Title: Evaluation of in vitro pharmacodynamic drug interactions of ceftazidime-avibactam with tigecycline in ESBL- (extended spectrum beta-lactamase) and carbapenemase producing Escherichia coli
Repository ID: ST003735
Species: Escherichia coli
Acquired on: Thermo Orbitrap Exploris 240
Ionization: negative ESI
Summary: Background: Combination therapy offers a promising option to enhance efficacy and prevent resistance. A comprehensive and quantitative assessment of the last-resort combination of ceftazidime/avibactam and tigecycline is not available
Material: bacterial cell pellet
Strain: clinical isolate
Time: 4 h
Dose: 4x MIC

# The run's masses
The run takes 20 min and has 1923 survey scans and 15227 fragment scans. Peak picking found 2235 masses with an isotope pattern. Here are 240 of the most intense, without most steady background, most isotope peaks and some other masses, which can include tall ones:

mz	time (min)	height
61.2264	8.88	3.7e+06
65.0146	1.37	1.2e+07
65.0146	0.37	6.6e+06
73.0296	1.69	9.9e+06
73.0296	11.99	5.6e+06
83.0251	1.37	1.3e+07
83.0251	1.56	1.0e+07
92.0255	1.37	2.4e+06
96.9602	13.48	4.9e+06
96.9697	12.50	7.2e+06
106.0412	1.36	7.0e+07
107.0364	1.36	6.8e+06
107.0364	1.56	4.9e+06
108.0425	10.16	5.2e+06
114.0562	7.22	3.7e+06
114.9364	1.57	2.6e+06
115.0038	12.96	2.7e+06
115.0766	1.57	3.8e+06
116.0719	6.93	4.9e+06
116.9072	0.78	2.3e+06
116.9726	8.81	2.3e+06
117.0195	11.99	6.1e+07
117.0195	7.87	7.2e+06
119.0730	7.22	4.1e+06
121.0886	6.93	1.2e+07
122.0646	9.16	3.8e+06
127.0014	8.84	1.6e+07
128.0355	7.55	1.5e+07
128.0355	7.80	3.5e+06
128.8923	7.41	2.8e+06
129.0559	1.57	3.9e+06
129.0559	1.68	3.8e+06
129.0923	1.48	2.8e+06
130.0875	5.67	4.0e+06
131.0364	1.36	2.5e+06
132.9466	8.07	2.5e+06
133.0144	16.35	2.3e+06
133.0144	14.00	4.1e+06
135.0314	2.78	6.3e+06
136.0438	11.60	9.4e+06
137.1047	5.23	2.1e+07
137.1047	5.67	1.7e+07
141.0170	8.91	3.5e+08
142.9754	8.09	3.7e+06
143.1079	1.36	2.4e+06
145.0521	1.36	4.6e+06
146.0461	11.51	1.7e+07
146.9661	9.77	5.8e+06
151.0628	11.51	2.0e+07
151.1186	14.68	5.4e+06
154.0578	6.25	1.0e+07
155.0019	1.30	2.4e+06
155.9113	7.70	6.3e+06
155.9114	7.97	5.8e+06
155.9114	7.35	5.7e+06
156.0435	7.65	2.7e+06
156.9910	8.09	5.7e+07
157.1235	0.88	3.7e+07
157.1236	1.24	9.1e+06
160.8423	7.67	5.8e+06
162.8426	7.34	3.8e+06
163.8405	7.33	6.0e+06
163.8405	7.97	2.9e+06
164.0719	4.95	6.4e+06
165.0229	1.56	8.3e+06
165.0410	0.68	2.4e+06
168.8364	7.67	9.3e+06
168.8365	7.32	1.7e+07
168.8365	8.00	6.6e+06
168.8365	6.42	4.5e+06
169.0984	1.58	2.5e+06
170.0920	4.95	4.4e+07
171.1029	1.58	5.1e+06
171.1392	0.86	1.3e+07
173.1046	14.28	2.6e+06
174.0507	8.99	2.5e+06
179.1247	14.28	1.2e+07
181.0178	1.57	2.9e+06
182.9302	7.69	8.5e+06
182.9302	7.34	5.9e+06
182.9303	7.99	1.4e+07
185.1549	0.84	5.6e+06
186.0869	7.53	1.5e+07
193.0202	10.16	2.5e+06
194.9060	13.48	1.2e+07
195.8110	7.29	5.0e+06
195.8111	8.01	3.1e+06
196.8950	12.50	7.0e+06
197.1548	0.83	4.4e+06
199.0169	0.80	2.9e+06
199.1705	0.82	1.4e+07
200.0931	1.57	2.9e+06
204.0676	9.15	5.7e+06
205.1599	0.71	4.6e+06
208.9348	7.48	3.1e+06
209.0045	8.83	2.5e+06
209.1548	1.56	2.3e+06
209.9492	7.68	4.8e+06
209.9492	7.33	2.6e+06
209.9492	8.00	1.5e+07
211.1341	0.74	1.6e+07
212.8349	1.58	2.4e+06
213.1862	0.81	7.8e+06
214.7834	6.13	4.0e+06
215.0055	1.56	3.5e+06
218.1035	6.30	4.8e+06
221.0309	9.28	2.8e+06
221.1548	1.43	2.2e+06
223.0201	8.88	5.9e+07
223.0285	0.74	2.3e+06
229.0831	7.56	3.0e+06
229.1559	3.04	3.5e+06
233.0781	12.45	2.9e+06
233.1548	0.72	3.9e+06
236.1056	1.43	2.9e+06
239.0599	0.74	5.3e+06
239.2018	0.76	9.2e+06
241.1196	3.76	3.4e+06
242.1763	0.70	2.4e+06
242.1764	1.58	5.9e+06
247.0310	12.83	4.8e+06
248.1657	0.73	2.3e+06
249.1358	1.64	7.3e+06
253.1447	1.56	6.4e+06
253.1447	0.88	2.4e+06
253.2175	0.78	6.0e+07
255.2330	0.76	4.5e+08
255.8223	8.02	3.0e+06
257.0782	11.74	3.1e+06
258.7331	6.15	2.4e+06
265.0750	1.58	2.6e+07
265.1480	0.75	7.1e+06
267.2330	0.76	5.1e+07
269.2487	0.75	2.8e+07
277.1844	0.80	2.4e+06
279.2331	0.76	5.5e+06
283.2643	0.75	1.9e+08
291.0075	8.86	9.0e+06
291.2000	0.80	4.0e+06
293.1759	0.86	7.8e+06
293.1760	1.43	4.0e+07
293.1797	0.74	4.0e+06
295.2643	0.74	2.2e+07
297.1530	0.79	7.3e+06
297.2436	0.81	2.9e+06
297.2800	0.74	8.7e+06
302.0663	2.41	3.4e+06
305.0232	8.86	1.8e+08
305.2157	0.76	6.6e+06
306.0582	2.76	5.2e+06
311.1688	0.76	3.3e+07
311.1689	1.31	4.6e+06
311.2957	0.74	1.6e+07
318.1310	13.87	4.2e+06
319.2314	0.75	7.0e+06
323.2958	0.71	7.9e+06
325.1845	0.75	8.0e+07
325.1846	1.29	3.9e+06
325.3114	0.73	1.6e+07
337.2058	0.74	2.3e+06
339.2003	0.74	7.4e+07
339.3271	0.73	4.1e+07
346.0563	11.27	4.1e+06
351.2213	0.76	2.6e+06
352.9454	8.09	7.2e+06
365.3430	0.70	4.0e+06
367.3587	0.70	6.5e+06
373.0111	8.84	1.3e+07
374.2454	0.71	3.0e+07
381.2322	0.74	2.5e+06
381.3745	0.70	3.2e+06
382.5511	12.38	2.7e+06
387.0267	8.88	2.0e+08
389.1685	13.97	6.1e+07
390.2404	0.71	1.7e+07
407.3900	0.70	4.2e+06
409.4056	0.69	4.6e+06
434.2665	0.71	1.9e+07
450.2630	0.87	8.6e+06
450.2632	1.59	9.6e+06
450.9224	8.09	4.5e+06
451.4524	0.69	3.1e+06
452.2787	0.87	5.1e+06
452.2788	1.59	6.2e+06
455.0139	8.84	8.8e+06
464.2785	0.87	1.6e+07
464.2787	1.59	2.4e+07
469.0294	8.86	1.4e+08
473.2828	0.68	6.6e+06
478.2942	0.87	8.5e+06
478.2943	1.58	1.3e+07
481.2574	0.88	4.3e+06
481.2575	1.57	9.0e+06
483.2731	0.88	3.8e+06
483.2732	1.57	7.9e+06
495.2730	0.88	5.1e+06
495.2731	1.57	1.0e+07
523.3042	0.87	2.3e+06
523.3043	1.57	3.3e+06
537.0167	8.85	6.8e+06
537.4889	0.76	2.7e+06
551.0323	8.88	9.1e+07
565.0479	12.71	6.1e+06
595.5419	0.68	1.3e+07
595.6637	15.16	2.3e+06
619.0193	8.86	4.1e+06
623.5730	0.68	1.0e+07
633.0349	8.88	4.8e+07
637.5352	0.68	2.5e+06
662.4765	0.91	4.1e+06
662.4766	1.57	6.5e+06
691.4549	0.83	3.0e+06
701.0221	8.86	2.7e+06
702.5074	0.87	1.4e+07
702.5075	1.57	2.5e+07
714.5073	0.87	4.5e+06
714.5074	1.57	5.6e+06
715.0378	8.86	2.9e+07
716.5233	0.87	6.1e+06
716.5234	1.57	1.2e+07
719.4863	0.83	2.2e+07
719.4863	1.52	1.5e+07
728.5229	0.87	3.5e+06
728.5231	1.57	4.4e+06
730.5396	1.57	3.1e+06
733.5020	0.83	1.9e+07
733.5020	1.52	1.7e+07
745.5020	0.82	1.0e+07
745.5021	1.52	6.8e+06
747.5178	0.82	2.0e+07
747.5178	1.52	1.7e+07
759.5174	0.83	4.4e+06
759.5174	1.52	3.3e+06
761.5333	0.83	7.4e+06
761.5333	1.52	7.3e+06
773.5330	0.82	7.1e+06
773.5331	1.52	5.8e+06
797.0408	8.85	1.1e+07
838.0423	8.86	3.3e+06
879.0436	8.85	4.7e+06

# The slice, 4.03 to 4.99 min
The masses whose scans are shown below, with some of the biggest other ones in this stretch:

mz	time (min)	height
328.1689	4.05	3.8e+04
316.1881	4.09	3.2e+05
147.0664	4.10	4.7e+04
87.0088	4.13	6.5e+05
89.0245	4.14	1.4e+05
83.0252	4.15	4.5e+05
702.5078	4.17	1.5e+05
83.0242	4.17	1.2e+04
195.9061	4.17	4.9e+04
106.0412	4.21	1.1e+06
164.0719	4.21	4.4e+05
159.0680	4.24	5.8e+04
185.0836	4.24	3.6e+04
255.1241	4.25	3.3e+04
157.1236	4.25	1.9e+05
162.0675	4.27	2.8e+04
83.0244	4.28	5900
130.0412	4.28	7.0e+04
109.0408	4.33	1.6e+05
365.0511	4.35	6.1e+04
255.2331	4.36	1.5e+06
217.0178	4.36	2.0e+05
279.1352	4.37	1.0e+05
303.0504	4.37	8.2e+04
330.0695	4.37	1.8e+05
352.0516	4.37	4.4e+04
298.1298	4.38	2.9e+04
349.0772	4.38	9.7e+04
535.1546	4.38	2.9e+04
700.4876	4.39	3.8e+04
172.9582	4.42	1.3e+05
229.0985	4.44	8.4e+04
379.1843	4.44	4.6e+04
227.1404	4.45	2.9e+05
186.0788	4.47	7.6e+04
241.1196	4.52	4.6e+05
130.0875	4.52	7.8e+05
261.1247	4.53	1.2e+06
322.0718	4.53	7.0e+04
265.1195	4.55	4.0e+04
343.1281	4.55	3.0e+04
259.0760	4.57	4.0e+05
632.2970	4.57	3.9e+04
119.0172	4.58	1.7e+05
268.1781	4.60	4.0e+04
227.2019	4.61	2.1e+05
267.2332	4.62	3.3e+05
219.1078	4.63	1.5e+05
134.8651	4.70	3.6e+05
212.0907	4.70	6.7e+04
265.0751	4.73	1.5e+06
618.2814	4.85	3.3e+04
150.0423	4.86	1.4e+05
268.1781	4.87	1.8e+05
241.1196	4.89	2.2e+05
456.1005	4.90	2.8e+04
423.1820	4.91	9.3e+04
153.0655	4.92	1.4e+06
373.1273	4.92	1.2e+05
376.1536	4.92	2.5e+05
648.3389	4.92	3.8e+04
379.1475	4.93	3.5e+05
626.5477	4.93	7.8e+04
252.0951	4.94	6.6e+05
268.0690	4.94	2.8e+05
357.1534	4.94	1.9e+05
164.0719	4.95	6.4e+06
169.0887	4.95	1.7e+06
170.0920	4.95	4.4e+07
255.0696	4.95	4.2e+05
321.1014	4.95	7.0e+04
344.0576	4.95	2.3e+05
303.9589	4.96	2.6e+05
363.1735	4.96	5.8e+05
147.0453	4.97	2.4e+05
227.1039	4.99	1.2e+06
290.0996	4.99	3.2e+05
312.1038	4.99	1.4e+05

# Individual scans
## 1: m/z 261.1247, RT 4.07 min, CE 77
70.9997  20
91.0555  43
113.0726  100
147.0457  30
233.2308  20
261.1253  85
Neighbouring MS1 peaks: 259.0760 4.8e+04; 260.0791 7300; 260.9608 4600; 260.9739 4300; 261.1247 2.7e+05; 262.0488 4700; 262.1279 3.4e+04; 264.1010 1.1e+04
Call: Composition C14H17N2O3-; not identified further. Estimated probability 1.00. Likely class: Carboxylic acids and derivatives.
Fragment ions:
m/z 91.0555 C7H7- (loss of C7H10N2O3)
m/z 113.0726 C5H9N2O- (loss of C9H8O2)
m/z 147.0457 C9H7O2- (loss of C5H10N2O)
m/z 261.1253 C14H17N2O3- (precursor)

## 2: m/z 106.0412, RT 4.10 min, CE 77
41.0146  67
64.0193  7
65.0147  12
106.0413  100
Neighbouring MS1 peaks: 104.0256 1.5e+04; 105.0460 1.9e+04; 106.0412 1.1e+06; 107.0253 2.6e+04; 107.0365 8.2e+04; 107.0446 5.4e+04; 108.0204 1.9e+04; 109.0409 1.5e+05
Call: Ion C5H4N3-, likely [M-H]- of C5H5N3; structure open. Estimated probability 0.90.
Fragment ions:
m/z 64.0193 C4H2N- (loss of CH2N2)
m/z 65.0147 C3HN2- (loss of C2H3N)
m/z 106.0413 C5H4N3- (precursor)
Ranked candidates for C5H5N3 [M-H]-:
0.11 5-ethynyl-1H-imidazol-2-amine, C#Cc1cnc(N)[nH]1
0.04 CC(CC#N)=NC#N (in silico)
0.85 not listed

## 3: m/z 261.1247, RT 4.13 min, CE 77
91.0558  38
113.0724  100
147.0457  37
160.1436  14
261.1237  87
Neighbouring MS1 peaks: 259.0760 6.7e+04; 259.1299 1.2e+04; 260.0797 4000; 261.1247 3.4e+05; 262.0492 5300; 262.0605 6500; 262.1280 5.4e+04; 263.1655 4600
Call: Composition C14H17N2O3-; not identified further. Estimated probability 1.00. Likely class: Carboxylic acids and derivatives.
Fragment ions:
m/z 91.0558 C7H7- (loss of C7H10N2O3)
m/z 113.0724 C5H9N2O- (loss of C9H8O2)
m/z 147.0457 C9H7O2- (loss of C5H10N2O)
m/z 261.1237 C14H17N2O3- (precursor)

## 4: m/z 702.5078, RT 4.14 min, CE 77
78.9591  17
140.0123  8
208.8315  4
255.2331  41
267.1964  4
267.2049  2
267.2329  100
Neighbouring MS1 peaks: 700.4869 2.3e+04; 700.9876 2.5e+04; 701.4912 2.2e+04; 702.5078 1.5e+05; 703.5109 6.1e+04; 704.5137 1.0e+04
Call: Level 3: PE 16:0_17:1 | C38H74NO8P | [M-H]-.
Fragment ions:
m/z 78.9591 O3P-
m/z 140.0123 C2H7NO4P-
m/z 255.2331 C16H31O2-
m/z 267.2329 C17H31O2-

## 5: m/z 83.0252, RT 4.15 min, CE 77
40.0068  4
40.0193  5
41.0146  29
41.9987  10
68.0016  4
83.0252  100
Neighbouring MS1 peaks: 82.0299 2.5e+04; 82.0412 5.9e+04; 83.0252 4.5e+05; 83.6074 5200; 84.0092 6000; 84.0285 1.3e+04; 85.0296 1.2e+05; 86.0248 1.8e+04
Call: Ion C3H3N2O-, likely [M-H]- of C3H4N2O; structure open. Estimated probability 0.98.
Fragment ions:
m/z 40.0193 C2H2N- (loss of HNCO)
m/z 41.9987 CNO- (loss of C2H3N)
m/z 68.0016 C2N2O-•
m/z 83.0252 C3H3N2O- (precursor)
Ranked candidates for C3H4N2O [M-H]-:
0.25 N-cyanoacetamide, CC(=O)NC#N
0.75 not listed

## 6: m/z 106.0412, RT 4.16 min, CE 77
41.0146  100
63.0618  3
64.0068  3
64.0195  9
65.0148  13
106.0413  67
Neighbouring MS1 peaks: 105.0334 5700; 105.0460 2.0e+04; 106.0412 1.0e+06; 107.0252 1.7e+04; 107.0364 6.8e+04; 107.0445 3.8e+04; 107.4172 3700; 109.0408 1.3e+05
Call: Composition C5H4N3-; not identified further. Estimated probability 1.00.
Fragment ions:
m/z 64.0195 C4H2N- (loss of CH2N2)
m/z 65.0148 C3HN2- (loss of C2H3N)
m/z 106.0413 C5H4N3- (precursor)

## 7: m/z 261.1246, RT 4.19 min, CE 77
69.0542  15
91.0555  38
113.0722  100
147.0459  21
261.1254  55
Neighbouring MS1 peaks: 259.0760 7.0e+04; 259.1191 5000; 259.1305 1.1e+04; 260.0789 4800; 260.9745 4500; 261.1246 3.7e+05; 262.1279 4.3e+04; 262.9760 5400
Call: Composition C14H17N2O3-; not identified further. Estimated probability 1.00. Likely class: Carboxylic acids and derivatives.
Fragment ions:
m/z 91.0555 C7H7- (loss of C7H10N2O3)
m/z 113.0722 C5H9N2O- (loss of C9H8O2)
m/z 147.0459 C9H7O2- (loss of C5H10N2O)
m/z 261.1254 C14H17N2O3- (precursor)

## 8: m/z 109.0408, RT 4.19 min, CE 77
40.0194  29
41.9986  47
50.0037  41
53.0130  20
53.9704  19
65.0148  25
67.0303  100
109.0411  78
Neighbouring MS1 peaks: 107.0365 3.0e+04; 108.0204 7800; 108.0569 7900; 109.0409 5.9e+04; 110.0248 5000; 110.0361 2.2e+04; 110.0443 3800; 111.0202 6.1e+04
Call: Ion C5H5N2O-, likely [M-H]- of C5H6N2O; structure open. Estimated probability 0.95.
Fragment ions:
m/z 40.0194 C2H2N- (loss of C3H3NO)
m/z 41.9986 CNO- (loss of C4H5N)
m/z 50.0037 C3N- (loss of C2H5NO)
m/z 65.0148 C3HN2- (loss of C2H4O)
m/z 67.0303 C3H3N2- (loss of C2H2O)
m/z 109.0411 C5H5N2O- (precursor)
Ranked candidates for C5H6N2O [M-H]-:
0.29 N-[(Z)-2-cyanoethenyl]acetamide, CC(=O)NC=CC#N
0.08 N-(1-cyanoethenyl)acetamide, C=C(C#N)NC(C)=O
0.63 not listed

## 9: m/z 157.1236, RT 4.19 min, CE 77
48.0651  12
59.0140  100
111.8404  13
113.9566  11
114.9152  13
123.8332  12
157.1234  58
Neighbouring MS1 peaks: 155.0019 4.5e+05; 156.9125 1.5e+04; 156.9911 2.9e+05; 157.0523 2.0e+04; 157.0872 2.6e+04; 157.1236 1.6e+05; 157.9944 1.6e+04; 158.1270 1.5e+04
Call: Ion C9H17O2-, likely [M-H]- of C9H18O2; structure open. Estimated probability 0.95.
Fragment ions:
m/z 59.0140 C2H3O2- (loss of C7H14)
m/z 157.1234 C9H17O2- (precursor)
Ranked candidates for C9H18O2 [M-H]-:
0.32 Heptyl acetate, CCCCCCCOC(C)=O
0.68 not listed

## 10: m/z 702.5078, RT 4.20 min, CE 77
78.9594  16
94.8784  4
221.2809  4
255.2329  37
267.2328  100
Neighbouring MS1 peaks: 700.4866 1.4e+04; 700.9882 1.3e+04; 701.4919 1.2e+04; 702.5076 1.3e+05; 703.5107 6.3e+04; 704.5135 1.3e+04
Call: Ion C38H73NO8P-, likely [M-H]- of C38H74NO8P; structure open. Estimated probability 0.99. Likely class: Glycerophospholipids.
Fragment ions:
m/z 78.9594 O3P-
m/z 255.2329 C16H31O2-
m/z 267.2328 C17H31O2-

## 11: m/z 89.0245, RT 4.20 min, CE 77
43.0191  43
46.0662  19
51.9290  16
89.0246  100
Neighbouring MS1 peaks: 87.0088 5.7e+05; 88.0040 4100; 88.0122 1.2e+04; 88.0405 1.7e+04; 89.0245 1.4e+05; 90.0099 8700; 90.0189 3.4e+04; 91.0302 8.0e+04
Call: Composition C3H5O3-; not identified further. Estimated probability 1.00.
Fragment ions:
m/z 43.0191 C2H3O- (loss of CH2O2)
m/z 89.0246 C3H5O3- (precursor)

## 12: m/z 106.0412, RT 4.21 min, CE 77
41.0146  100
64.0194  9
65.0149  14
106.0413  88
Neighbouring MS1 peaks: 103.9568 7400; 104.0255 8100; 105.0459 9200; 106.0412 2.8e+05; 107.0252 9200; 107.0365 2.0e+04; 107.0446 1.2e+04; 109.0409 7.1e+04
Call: Ion C5H4N3-, likely [M-H]- of C5H5N3; structure open. Estimated probability 0.90.
Fragment ions:
m/z 64.0194 C4H2N- (loss of CH2N2)
m/z 65.0149 C3HN2- (loss of C2H3N)
m/z 106.0413 C5H4N3- (precursor)
Ranked candidates for C5H5N3 [M-H]-:
0.11 5-ethynyl-1H-imidazol-2-amine, C#Cc1cnc(N)[nH]1
0.04 CC(CC#N)=NC#N (in silico)
0.85 not listed

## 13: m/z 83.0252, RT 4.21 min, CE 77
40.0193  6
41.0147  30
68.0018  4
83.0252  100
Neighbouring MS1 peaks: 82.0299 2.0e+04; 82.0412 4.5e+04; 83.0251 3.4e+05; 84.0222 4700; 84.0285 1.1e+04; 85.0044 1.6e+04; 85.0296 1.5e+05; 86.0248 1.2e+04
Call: Ion C3H3N2O-, likely [M-H]- of C3H4N2O; structure open. Estimated probability 0.96.
Fragment ions:
m/z 40.0193 C2H2N- (loss of HNCO)
m/z 68.0018 C2N2O-•
m/z 83.0252 C3H3N2O- (precursor)
Ranked candidates for C3H4N2O [M-H]-:
0.43 N-cyanoacetamide, CC(=O)NC#N
0.57 not listed

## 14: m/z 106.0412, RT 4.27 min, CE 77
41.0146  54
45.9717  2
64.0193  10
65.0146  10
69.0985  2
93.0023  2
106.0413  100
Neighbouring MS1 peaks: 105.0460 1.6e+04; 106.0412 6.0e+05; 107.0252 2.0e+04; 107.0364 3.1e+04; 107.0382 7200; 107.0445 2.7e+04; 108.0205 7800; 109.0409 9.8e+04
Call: Composition C5H4N3-; not identified further. Estimated probability 1.00.
Fragment ions:
m/z 64.0193 C4H2N- (loss of CH2N2)
m/z 65.0146 C3HN2- (loss of C2H3N)
m/z 106.0413 C5H4N3- (precursor)

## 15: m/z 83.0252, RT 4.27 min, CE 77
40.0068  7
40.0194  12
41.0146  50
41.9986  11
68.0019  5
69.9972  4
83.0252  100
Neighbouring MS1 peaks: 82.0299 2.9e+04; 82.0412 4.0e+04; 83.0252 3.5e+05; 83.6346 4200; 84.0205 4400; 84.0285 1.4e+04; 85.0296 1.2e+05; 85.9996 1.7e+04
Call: Composition C3H3N2O-; not identified further. Estimated probability 1.00.
Fragment ions:
m/z 40.0194 C2H2N- (loss of HNCO)
m/z 41.9986 CNO- (loss of C2H3N)
m/z 68.0019 C2N2O-•
m/z 83.0252 C3H3N2O- (precursor)

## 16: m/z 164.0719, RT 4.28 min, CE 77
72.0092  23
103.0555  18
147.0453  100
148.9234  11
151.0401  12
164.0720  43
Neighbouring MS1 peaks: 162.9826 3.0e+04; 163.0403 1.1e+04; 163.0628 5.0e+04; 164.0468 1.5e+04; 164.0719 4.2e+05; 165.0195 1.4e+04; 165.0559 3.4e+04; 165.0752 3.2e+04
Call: Ion C9H10NO2-, likely [M-H]- of C9H11NO2; structure open. Estimated probability 0.92.
Fragment ions:
m/z 72.0092 C2H2NO2- (loss of C7H8)
m/z 103.0555 C8H7- (loss of CH3NO2)
m/z 147.0453 C9H7O2- (loss of NH3)
m/z 164.0720 C9H10NO2- (precursor)
Ranked candidates for C9H11NO2 [M-H]-:
0.37 Phenylalanine, NC(Cc1ccccc1)C(=O)O
0.63 not listed

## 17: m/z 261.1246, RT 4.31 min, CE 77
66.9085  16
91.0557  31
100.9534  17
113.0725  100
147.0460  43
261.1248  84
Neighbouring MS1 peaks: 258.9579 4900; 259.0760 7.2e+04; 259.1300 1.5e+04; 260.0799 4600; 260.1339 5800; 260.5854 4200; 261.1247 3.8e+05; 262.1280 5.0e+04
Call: Composition C14H17N2O3-; not identified further. Estimated probability 1.00.
Fragment ions:
m/z 91.0557 C7H7- (loss of C7H10N2O3)
m/z 113.0725 C5H9N2O- (loss of C9H8O2)
m/z 147.0460 C9H7O2- (loss of C5H10N2O)
m/z 261.1248 C14H17N2O3- (precursor)

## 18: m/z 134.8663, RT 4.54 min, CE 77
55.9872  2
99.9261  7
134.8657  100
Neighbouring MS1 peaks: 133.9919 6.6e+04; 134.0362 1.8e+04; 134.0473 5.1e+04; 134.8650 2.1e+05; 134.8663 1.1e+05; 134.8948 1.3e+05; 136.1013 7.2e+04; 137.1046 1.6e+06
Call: Likely inorganic or metal-containing ion. Estimated probability 0.80. The spectrum may be mixed.

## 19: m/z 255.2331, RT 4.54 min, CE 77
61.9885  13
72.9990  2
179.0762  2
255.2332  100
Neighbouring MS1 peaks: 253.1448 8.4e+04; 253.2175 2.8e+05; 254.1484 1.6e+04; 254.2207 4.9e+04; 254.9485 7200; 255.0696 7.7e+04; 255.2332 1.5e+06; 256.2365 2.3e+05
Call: Composition C16H31O2-; not identified further.

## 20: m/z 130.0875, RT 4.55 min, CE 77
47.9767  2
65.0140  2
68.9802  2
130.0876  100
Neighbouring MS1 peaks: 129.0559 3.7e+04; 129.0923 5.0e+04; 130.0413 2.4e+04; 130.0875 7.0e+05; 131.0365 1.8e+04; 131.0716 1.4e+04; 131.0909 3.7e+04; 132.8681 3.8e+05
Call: Composition C6H12NO2-; not identified further.

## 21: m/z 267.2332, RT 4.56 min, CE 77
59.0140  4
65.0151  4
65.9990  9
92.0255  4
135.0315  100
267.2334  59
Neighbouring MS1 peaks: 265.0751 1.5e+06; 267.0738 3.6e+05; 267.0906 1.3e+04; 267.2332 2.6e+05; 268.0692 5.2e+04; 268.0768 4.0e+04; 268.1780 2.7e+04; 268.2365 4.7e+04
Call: Composition C17H31O2-; not identified further. This scan alone may not settle the call. Much of the strong signal is not assigned to this ion. The spectrum may be mixed.

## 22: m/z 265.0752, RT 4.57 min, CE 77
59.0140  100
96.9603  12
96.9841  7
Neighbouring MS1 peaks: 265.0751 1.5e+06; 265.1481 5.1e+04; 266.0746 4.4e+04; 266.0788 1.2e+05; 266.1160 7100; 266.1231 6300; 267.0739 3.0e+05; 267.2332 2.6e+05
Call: Best ion formula, uncertain: C10H17O6S-. Estimated probability 0.79.
Fragment ions:
m/z 59.0140 C2H3O2-
m/z 96.9603 HO4S- (loss of C10H16O2)

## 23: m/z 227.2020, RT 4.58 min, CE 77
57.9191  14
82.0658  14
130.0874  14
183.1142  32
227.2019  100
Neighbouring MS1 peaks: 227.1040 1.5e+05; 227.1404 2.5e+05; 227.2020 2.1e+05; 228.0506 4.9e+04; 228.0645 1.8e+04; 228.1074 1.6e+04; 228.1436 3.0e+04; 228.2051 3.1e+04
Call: Composition C14H27O2-; not identified further. The spectrum may be mixed.

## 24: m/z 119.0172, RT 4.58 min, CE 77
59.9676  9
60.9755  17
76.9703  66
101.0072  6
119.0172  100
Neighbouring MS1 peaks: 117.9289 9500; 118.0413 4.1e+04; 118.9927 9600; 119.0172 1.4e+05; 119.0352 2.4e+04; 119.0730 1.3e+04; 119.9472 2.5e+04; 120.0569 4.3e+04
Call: Best ion formula, uncertain: C4H7O2S-. Estimated probability 0.51. Likely class: Sulfonyls.
Fragment ions:
m/z 60.9755 CHOS- (loss of C3H6O)
m/z 76.9703 CHO2S- (loss of C3H6)
m/z 101.0072 C4H5OS- (loss of H2O)
m/z 119.0172 C4H7O2S- (precursor)

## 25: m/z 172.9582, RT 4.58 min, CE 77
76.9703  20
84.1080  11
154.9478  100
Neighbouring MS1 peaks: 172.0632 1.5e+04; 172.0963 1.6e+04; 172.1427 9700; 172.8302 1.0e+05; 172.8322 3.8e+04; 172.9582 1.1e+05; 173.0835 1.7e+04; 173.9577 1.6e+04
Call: Best ion formula, uncertain: C2H5O5S2-. This scan alone may not settle the call. Estimated probability 0.79. The spectrum may be mixed.
Fragment ions:
m/z 76.9703 CHO2S- (loss of CH4O3S)
m/z 154.9478 C2H3O4S2- (loss of H2O)

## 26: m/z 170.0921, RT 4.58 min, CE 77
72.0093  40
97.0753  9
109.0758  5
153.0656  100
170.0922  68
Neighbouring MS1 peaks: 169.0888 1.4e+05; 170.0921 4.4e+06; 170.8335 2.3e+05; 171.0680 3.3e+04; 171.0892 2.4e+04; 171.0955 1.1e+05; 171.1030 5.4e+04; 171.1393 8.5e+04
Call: Mass differences fit NH3 to 153.0656.

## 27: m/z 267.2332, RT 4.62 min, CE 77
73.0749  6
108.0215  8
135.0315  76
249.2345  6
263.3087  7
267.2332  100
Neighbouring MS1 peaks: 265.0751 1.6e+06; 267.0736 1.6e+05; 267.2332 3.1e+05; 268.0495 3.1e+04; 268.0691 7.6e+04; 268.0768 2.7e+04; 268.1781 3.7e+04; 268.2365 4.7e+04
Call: Best ion formula, uncertain: C17H31O2-.

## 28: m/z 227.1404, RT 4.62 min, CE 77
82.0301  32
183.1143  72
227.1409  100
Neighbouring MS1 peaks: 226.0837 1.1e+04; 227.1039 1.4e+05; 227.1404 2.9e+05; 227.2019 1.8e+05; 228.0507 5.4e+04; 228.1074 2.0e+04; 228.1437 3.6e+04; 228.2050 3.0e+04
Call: Best ion formula, uncertain: C11H19N2O3-. Estimated probability 0.57. The spectrum may be mixed.
Fragment ions:
m/z 82.0301 C4H4NO- (loss of C7H15NO2)
m/z 183.1143 C9H15N2O2- (loss of C2H4O)
m/z 227.1409 C11H19N2O3- (precursor)

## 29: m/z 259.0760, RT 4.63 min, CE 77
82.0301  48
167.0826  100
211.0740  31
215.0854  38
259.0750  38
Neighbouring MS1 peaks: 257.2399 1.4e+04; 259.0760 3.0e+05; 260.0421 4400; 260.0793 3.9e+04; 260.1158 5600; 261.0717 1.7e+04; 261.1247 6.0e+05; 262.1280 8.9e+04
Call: Likely PyroGlu-Met, CSCCC(NC(=O)C1CCC(=O)N1)C(=O)O or a close isomer (C10H16N2O4S, [M-H]-). Estimated probability 0.71. Likely class: Carboxylic acids and derivatives.
Fragment ions:
m/z 82.0301 C4H4NO- (loss of C6H11NO3S)
m/z 167.0826 C8H11N2O2- (loss of C2H4O2S)
m/z 215.0854 C9H15N2O2S- (loss of CO2)
m/z 259.0750 C10H15N2O4S- (precursor)

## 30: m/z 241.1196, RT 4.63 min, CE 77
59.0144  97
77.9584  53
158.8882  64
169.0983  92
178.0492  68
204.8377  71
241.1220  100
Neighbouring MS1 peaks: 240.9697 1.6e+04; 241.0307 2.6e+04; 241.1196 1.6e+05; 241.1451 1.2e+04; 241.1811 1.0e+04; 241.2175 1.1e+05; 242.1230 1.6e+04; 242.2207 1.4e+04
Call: Best ion formula, uncertain: C11H17N2O4-. The spectrum may be mixed.

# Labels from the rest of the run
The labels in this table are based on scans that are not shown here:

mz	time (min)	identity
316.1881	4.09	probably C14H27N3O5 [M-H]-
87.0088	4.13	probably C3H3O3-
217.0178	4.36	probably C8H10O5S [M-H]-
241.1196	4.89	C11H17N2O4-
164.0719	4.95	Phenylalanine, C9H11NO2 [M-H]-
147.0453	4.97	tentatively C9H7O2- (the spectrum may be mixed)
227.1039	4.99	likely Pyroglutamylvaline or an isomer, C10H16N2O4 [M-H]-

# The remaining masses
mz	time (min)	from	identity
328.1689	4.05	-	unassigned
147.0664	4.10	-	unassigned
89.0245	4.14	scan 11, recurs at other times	C3H5O3- (perhaps background, or a peak's tail)
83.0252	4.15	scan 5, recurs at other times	probably C3H4N2O [M-H]- (perhaps background, or a peak's tail)
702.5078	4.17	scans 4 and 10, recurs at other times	PE 16:0_17:1, C38H74NO8P [M-H]- (perhaps background, or a peak's tail)
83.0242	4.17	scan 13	probably C3H4N2O [M-H]-
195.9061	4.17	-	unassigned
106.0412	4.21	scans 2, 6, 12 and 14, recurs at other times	probably C5H5N3 [M-H]- (perhaps background, or a peak's tail)
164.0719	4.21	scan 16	probably C9H11NO2 [M-H]-
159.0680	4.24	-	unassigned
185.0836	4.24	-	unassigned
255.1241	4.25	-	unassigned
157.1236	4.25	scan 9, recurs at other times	probably C9H18O2 [M-H]- (perhaps background, or a peak's tail)
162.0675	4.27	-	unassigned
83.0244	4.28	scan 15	C3H3N2O-
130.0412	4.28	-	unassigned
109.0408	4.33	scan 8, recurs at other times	probably C5H6N2O [M-H]- (perhaps background, or a peak's tail)
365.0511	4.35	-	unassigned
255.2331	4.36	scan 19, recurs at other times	probably C16H31O2- (perhaps background, or a peak's tail)
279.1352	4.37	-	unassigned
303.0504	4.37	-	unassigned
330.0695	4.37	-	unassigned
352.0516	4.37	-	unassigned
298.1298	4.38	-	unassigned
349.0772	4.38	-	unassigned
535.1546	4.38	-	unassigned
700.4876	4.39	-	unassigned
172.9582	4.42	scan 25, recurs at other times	tentatively C2H5O5S2- (the spectrum may be mixed) (perhaps background, or a peak's tail)
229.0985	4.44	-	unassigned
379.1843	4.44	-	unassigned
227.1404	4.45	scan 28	tentatively C11H19N2O3- (the spectrum may be mixed)
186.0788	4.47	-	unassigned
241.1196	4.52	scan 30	tentatively C11H17N2O4- (the spectrum may be mixed)
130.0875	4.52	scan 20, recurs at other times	probably C6H12NO2- (perhaps background, or a peak's tail)
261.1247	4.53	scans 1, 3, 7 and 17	C14H17N2O3-
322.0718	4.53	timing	probably [M+NO3]- of the molecule that gives 259.0760 (likely PyroGlu-Met or an isomer)
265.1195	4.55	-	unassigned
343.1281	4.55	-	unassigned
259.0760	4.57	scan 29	likely PyroGlu-Met or an isomer, C10H16N2O4S [M-H]-
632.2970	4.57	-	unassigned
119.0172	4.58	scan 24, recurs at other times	tentatively C4H7O2S- (perhaps background, or a peak's tail)
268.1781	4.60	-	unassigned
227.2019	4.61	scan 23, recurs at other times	probably C14H27O2- (the spectrum may be mixed) (perhaps background, or a peak's tail)
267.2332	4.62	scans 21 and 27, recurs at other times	probably C17H31O2- (the spectrum may be mixed) (perhaps background, or a peak's tail)
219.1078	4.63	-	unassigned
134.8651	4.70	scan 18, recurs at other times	probably an inorganic or metal-containing ion (perhaps background, or a peak's tail)
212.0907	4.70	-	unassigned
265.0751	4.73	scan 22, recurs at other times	tentatively C10H17O6S- (perhaps background, or a peak's tail)
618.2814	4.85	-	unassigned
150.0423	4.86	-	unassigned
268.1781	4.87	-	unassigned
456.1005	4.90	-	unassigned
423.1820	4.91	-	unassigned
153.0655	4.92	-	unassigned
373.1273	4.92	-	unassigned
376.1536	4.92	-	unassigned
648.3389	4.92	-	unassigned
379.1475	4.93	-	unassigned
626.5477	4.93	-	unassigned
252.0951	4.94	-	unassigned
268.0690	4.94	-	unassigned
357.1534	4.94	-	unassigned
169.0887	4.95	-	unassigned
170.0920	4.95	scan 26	unassigned
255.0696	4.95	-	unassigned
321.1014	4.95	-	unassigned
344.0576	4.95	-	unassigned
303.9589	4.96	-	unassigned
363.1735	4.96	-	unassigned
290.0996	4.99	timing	probably [M+NO3]- of the molecule that gives 227.1039 (likely Pyroglutamylvaline or an isomer)
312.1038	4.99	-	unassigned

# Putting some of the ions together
- At 4.57 min, 2 masses probably come from one molecule, likely PyroGlu-Met or an isomer (C10H16N2O4S): 259.0760 [M-H]- and 322.0718 [M+NO3]-.
- At 4.99 min, 2 masses probably come from one molecule, likely Pyroglutamylvaline or an isomer (C10H16N2O4): 227.1039 [M-H]- and 290.0996 [M+NO3]-.